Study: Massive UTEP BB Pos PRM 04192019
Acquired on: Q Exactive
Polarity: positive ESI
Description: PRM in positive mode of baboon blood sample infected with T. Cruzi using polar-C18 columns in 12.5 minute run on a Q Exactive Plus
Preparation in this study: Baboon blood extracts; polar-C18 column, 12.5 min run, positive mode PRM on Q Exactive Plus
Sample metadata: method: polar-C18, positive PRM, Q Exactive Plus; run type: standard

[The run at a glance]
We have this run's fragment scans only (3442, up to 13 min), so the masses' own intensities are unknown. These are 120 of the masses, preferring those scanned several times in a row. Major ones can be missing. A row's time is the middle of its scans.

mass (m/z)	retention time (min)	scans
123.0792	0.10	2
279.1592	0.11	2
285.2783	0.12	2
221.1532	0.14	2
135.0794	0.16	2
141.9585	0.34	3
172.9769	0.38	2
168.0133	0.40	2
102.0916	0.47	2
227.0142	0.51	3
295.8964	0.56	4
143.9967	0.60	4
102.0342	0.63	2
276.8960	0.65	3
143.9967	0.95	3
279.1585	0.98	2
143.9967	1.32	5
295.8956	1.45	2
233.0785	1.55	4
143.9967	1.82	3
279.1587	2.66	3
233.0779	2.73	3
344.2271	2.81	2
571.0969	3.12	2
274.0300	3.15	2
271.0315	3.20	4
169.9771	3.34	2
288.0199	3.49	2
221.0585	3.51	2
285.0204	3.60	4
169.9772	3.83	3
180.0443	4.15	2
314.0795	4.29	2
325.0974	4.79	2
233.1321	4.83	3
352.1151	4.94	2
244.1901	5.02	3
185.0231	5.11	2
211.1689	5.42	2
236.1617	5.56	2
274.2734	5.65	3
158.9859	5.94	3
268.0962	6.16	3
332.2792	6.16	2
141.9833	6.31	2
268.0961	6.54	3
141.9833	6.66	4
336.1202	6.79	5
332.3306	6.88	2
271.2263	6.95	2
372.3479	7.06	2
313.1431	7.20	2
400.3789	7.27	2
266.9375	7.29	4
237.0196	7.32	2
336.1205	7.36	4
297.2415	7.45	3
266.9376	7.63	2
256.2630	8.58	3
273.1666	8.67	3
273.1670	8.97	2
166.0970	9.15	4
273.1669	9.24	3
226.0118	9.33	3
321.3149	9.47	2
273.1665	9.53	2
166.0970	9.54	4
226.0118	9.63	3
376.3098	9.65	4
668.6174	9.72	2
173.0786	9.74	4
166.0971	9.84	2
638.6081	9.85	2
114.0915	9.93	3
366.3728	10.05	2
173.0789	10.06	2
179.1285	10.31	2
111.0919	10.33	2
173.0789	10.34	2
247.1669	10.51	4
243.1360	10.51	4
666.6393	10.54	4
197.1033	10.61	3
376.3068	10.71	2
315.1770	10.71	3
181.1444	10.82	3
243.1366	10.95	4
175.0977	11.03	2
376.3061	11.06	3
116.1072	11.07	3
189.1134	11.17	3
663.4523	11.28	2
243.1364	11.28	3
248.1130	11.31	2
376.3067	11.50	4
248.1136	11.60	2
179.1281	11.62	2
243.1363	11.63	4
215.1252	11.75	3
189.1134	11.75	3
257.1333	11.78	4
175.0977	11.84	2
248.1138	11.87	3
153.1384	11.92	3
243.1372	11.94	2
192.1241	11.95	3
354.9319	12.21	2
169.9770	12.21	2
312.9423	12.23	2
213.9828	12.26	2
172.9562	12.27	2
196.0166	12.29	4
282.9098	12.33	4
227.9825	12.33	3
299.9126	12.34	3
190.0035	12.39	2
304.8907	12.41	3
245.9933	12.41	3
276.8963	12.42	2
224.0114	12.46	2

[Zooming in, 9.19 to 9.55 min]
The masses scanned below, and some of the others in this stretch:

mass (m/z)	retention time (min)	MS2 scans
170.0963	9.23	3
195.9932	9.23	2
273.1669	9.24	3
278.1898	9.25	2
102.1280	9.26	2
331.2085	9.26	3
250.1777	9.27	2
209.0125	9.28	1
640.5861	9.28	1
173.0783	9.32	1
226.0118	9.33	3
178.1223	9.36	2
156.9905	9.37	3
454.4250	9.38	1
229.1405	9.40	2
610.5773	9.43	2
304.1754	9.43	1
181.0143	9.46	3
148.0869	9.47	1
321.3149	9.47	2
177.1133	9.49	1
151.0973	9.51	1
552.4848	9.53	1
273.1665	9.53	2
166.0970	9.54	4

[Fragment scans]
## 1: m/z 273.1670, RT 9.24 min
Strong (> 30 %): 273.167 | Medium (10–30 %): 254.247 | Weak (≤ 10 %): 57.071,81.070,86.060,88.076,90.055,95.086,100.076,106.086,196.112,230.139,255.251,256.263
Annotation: Low-mass fragments fit 106.086 C4H12NO2+, 100.076 C5H10NO+, 88.076 C4H10NO+, 86.060 C4H8NO+, 57.071 C4H9+.

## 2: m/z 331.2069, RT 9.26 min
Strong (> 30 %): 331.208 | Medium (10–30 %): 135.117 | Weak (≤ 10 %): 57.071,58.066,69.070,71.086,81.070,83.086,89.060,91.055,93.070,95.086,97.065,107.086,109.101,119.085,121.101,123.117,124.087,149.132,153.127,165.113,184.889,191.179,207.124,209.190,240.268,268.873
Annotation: Low-mass fragments fit 149.132 C11H17+, 135.117 C10H15+, 124.087 C6H10N3+, 123.117 C9H15+, 121.101 C9H13+, 119.085 C9H11+, 109.101 C8H13+, 107.086 C8H11+, 97.065 C6H9O+, 95.086 C7H11+, 93.070 C7H9+, 91.055 C7H7+, 89.060 C4H9O2+, 83.086 C6H11+, 81.070 C6H9+, 71.086 C5H11+, 69.070 C5H9+, 58.066 C3H8N+, 57.071 C4H9+. Commonly read as 91.055 (benzyl or tropylium), though other structures fit.

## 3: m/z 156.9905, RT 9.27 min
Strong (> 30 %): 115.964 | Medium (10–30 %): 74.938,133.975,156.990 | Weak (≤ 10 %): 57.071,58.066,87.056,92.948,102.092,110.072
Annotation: Reads as inorganic or metal-containing ion.

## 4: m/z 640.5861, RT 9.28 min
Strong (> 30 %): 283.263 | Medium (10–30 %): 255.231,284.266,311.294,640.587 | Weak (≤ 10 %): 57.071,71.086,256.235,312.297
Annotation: Ion formula probably C39H78NO5+.
Peak formulas, by exact mass: 640.587: C39H78NO5+ precursor | 311.294: C20H39O2+ | 283.263: C18H35O2+ | 255.231: C16H31O2+

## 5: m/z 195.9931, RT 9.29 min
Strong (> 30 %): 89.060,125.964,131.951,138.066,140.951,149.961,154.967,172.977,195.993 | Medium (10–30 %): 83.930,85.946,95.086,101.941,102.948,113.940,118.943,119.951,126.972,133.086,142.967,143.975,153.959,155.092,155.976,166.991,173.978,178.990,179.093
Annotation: Reads as inorganic or metal-containing ion.

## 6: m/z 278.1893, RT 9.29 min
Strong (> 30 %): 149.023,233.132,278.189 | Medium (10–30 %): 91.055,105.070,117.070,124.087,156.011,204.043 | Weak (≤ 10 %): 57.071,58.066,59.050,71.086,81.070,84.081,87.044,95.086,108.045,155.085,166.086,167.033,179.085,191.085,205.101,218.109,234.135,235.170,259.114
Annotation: Neutral losses: C2H7N to 233.132. Low-mass fragments fit 155.085 C12H11+, 117.070 C9H9+, 105.070 C8H9+, 95.086 C7H11+, 91.055 C7H7+, 87.044 C4H7O2+, 84.081 C5H10N+, 59.050 C3H7O+, 58.066 C3H8N+, 57.071 C4H9+. Commonly read as 91.055 (benzyl or tropylium), though other structures fit.

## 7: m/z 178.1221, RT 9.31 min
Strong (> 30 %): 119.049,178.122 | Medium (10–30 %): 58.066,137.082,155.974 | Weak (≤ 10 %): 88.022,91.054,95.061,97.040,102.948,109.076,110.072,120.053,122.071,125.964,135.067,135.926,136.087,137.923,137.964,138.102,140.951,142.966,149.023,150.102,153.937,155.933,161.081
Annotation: Ion C11H16NO+, likely [M]+ of C11H16NO; structure open.

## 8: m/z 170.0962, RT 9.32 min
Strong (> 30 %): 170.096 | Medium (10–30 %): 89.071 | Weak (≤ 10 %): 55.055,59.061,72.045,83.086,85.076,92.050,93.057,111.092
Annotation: Ion formula C12H12N+; adduct and structure open.

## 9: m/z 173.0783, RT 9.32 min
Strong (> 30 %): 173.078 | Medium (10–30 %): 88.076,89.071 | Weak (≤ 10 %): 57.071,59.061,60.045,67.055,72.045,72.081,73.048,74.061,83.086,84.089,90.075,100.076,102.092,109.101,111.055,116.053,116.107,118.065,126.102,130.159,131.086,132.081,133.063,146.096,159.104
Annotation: Ion formula probably C6H14NaO4+. This spectrum alone may not be enough to confirm it.

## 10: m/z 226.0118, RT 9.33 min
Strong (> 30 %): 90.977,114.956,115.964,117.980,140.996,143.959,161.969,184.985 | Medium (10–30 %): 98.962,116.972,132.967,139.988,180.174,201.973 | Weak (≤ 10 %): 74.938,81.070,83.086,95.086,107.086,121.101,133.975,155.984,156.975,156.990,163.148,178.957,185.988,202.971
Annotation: Reads as inorganic or metal-containing ion.

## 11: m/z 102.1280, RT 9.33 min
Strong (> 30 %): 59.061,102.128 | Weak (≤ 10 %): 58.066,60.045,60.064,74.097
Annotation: Ion formula C6H16N+; adduct and structure open. Some main peaks are unassigned, so the spectrum may be mixed.

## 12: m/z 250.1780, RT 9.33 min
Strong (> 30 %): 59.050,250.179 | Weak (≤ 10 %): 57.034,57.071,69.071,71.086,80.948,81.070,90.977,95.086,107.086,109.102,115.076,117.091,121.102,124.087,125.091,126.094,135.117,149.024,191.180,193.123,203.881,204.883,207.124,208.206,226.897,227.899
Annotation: Ion formula probably C13H25NNaO2+. This ion alone may not settle the call.
Peak formulas, by exact mass: 250.179: C13H25NNaO2+ precursor | 135.117: C10H15+ | 121.102: C9H13+ | 117.091: C6H13O2+ | 115.076: C6H11O2+ | 109.102: C8H13+ | 95.086: C7H11+ | 81.070: C6H9+ | 69.071: C5H9+ | 59.050: C3H7O+ | 57.071: C4H9+ | 57.034: C3H5O+

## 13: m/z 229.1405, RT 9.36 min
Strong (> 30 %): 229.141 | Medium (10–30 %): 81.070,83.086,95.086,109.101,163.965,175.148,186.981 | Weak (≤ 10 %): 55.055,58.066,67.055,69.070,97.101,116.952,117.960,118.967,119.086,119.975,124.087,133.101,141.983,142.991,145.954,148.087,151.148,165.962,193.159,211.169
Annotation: Low-mass fragments fit 148.087 C8H10N3+, 124.087 C6H10N3+.

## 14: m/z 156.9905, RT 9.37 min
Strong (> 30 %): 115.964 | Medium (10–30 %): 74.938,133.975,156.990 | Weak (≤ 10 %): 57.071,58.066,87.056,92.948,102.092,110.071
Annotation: Reads as inorganic or metal-containing ion.

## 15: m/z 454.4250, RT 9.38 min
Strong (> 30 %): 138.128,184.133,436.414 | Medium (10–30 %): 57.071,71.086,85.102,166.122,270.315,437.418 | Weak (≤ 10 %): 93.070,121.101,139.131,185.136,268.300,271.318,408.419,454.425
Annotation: Likely 10-(octadecylamino)-10-oxodecanoic acid, CCCCCCCCCCCCCCCCCCNC(=O)CCCCCCCCC(=O)O or a close isomer (C28H55NO3, [M+H]+).
Peak formulas, by exact mass: 454.425: C28H56NO3+ precursor | 436.414: C28H54NO2+ (loss of H2O) | 408.419: C27H54NO+ (loss of CH2O2) | 270.315: C18H40N+ | 268.300: C18H38N+ | 184.133: C10H18NO2+ | 166.122: C10H16NO+ | 138.128: C9H16N+ | 121.101: C9H13+ | 93.070: C7H9+ | 85.102: C6H13+ | 71.086: C5H11+ | 57.071: C4H9+

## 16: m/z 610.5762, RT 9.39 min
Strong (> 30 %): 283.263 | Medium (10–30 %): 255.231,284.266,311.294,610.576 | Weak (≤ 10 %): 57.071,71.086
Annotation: Ion formula C38H76NO4+; adduct and structure open.
Peak formulas, by exact mass: 610.576: C38H76NO4+ precursor | 311.294: C20H39O2+ | 283.263: C18H35O2+ | 255.231: C16H31O2+

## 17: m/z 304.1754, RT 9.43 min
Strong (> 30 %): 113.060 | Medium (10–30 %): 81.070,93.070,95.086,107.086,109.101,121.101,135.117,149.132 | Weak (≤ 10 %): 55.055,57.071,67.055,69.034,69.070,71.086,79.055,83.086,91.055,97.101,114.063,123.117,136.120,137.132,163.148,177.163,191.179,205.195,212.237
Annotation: [M+NH4]+ of C14H22O6; best candidate, uncertain: C=C(C)C(=O)OCCOCCOCCOC(=O)C(=C)C.
Possible structures for C14H22O6 [M+NH4]+ (probability): C=C(C)C(=O)OCCOCCOCCOC(=O)C(=C)C, p=68% | not listed, p=32%
Peak formulas, by exact mass: 177.163: C13H21+ | 163.148: C12H19+ | 149.132: C11H17+ | 135.117: C10H15+ | 123.117: C9H15+ | 121.101: C9H13+ | 113.060: C6H9O2+ | 109.101: C8H13+ | 107.086: C8H11+ | 97.101: C7H13+ | 95.086: C7H11+ | 93.070: C7H9+ | 91.055: C7H7+ | 83.086: C6H11+ | 81.070: C6H9+ | 79.055: C6H7+ | 69.070: C5H9+ | 67.055: C5H7+

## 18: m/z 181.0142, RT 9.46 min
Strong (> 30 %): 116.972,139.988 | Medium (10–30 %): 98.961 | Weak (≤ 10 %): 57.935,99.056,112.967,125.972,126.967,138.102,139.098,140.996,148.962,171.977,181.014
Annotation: Reads as inorganic or metal-containing ion.

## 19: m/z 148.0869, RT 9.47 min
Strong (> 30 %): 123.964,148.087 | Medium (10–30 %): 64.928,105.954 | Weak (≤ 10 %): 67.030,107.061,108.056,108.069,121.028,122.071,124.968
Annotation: Ion formula probably C8H10N3+. Some main peaks are unassigned, so the spectrum may be mixed.

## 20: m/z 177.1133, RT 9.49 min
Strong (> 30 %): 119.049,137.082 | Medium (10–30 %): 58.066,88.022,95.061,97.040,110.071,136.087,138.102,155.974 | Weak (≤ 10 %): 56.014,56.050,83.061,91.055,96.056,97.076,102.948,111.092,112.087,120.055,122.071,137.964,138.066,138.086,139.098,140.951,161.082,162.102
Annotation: Ion formula probably C9H13N4+.
Peak formulas, by exact mass: 161.082: C8H9N4+ (loss of CH4) | 139.098: C6H11N4+ (loss of C3H2) | 138.102: C7H12N3+ (loss of C2HN) | 137.082: C6H9N4+ (loss of C3H4) | 136.087: C7H10N3+ (loss of C2H3N) | 122.071: C6H8N3+ (loss of C3H5N) | 112.087: C5H10N3+ (loss of C4H3N) | 111.092: C6H11N2+ (loss of C3H2N2) | 110.071: C5H8N3+ (loss of C4H5N) | 97.076: C5H9N2+ (loss of C4H4N2) | 96.056: C4H6N3+ (loss of C5H7N) | 95.061: C5H7N2+ (loss of C4H6N2) | 91.055: C7H7+ (loss of C2H6N4) | 58.066: C3H8N+

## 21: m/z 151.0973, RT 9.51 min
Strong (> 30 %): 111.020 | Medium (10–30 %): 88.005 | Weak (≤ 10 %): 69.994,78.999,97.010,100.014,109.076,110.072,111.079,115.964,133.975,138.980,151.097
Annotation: Ion formula probably C7H11N4+. Some main peaks are unassigned, so the spectrum may be mixed.

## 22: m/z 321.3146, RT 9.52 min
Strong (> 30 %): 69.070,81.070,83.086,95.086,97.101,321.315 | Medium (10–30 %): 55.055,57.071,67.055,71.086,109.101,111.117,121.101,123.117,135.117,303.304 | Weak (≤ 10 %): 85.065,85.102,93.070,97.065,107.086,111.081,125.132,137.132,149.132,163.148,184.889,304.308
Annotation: Ion formula C22H41O+; adduct and structure open.
Peak formulas, by exact mass: 321.315: C22H41O+ precursor | 303.304: C22H39+ (loss of H2O) | 163.148: C12H19+ | 149.132: C11H17+ | 137.132: C10H17+ | 135.117: C10H15+ | 125.132: C9H17+ | 123.117: C9H15+ | 121.101: C9H13+ | 111.117: C8H15+ | 111.081: C7H11O+ | 109.101: C8H13+ | 107.086: C8H11+ | 97.101: C7H13+ | 97.065: C6H9O+ | 95.086: C7H11+ | 93.070: C7H9+ | 85.102: C6H13+ | 85.065: C5H9O+ | 83.086: C6H11+ | 81.070: C6H9+ | 71.086: C5H11+ | 69.070: C5H9+ | 67.055: C5H7+ | 57.071: C4H9+ | 55.055: C4H7+

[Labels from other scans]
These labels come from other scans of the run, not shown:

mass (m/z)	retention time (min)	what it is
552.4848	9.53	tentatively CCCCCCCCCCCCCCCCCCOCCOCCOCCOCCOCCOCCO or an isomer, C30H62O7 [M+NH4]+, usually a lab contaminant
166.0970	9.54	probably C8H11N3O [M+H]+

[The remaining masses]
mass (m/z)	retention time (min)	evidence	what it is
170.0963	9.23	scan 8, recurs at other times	probably C12H12N+ (perhaps background, or a peak's tail)
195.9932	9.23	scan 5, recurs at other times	probably an inorganic or metal-containing ion (perhaps background, or a peak's tail)
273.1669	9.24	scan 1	not assigned
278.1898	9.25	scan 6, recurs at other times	not assigned (perhaps background, or a peak's tail)
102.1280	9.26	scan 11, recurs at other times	probably C6H16N+ (the spectrum may be mixed) (perhaps background, or a peak's tail)
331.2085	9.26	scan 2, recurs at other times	not assigned (perhaps background, or a peak's tail)
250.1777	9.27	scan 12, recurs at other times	tentatively C13H25NNaO2+ (perhaps background, or a peak's tail)
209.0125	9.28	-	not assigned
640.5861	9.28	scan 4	tentatively C39H78NO5+
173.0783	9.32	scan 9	tentatively C6H14NaO4+
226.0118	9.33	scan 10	probably an inorganic or metal-containing ion
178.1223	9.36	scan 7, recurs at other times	probably C11H16NO [M]+ (perhaps background, or a peak's tail)
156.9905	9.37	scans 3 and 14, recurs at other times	probably an inorganic or metal-containing ion (perhaps background, or a peak's tail)
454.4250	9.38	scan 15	likely 10-(octadecylamino)-10-oxodecanoic acid or an isomer, C28H55NO3 [M+H]+, usually a lab contaminant
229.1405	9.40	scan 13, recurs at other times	not assigned (perhaps background, or a peak's tail)
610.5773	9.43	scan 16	C38H76NO4+
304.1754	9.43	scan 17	tentatively C=C(C)C(=O)OCCOCCOCCOC(=O)C(=C)C, C14H22O6 [M+NH4]+, usually a lab contaminant
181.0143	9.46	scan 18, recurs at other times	probably an inorganic or metal-containing ion (perhaps background, or a peak's tail)
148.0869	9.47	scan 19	tentatively C8H10N3+ (the spectrum may be mixed)
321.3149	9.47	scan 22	C22H41O+
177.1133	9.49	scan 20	tentatively C9H13N4+
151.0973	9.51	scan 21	tentatively C7H11N4+ (the spectrum may be mixed)
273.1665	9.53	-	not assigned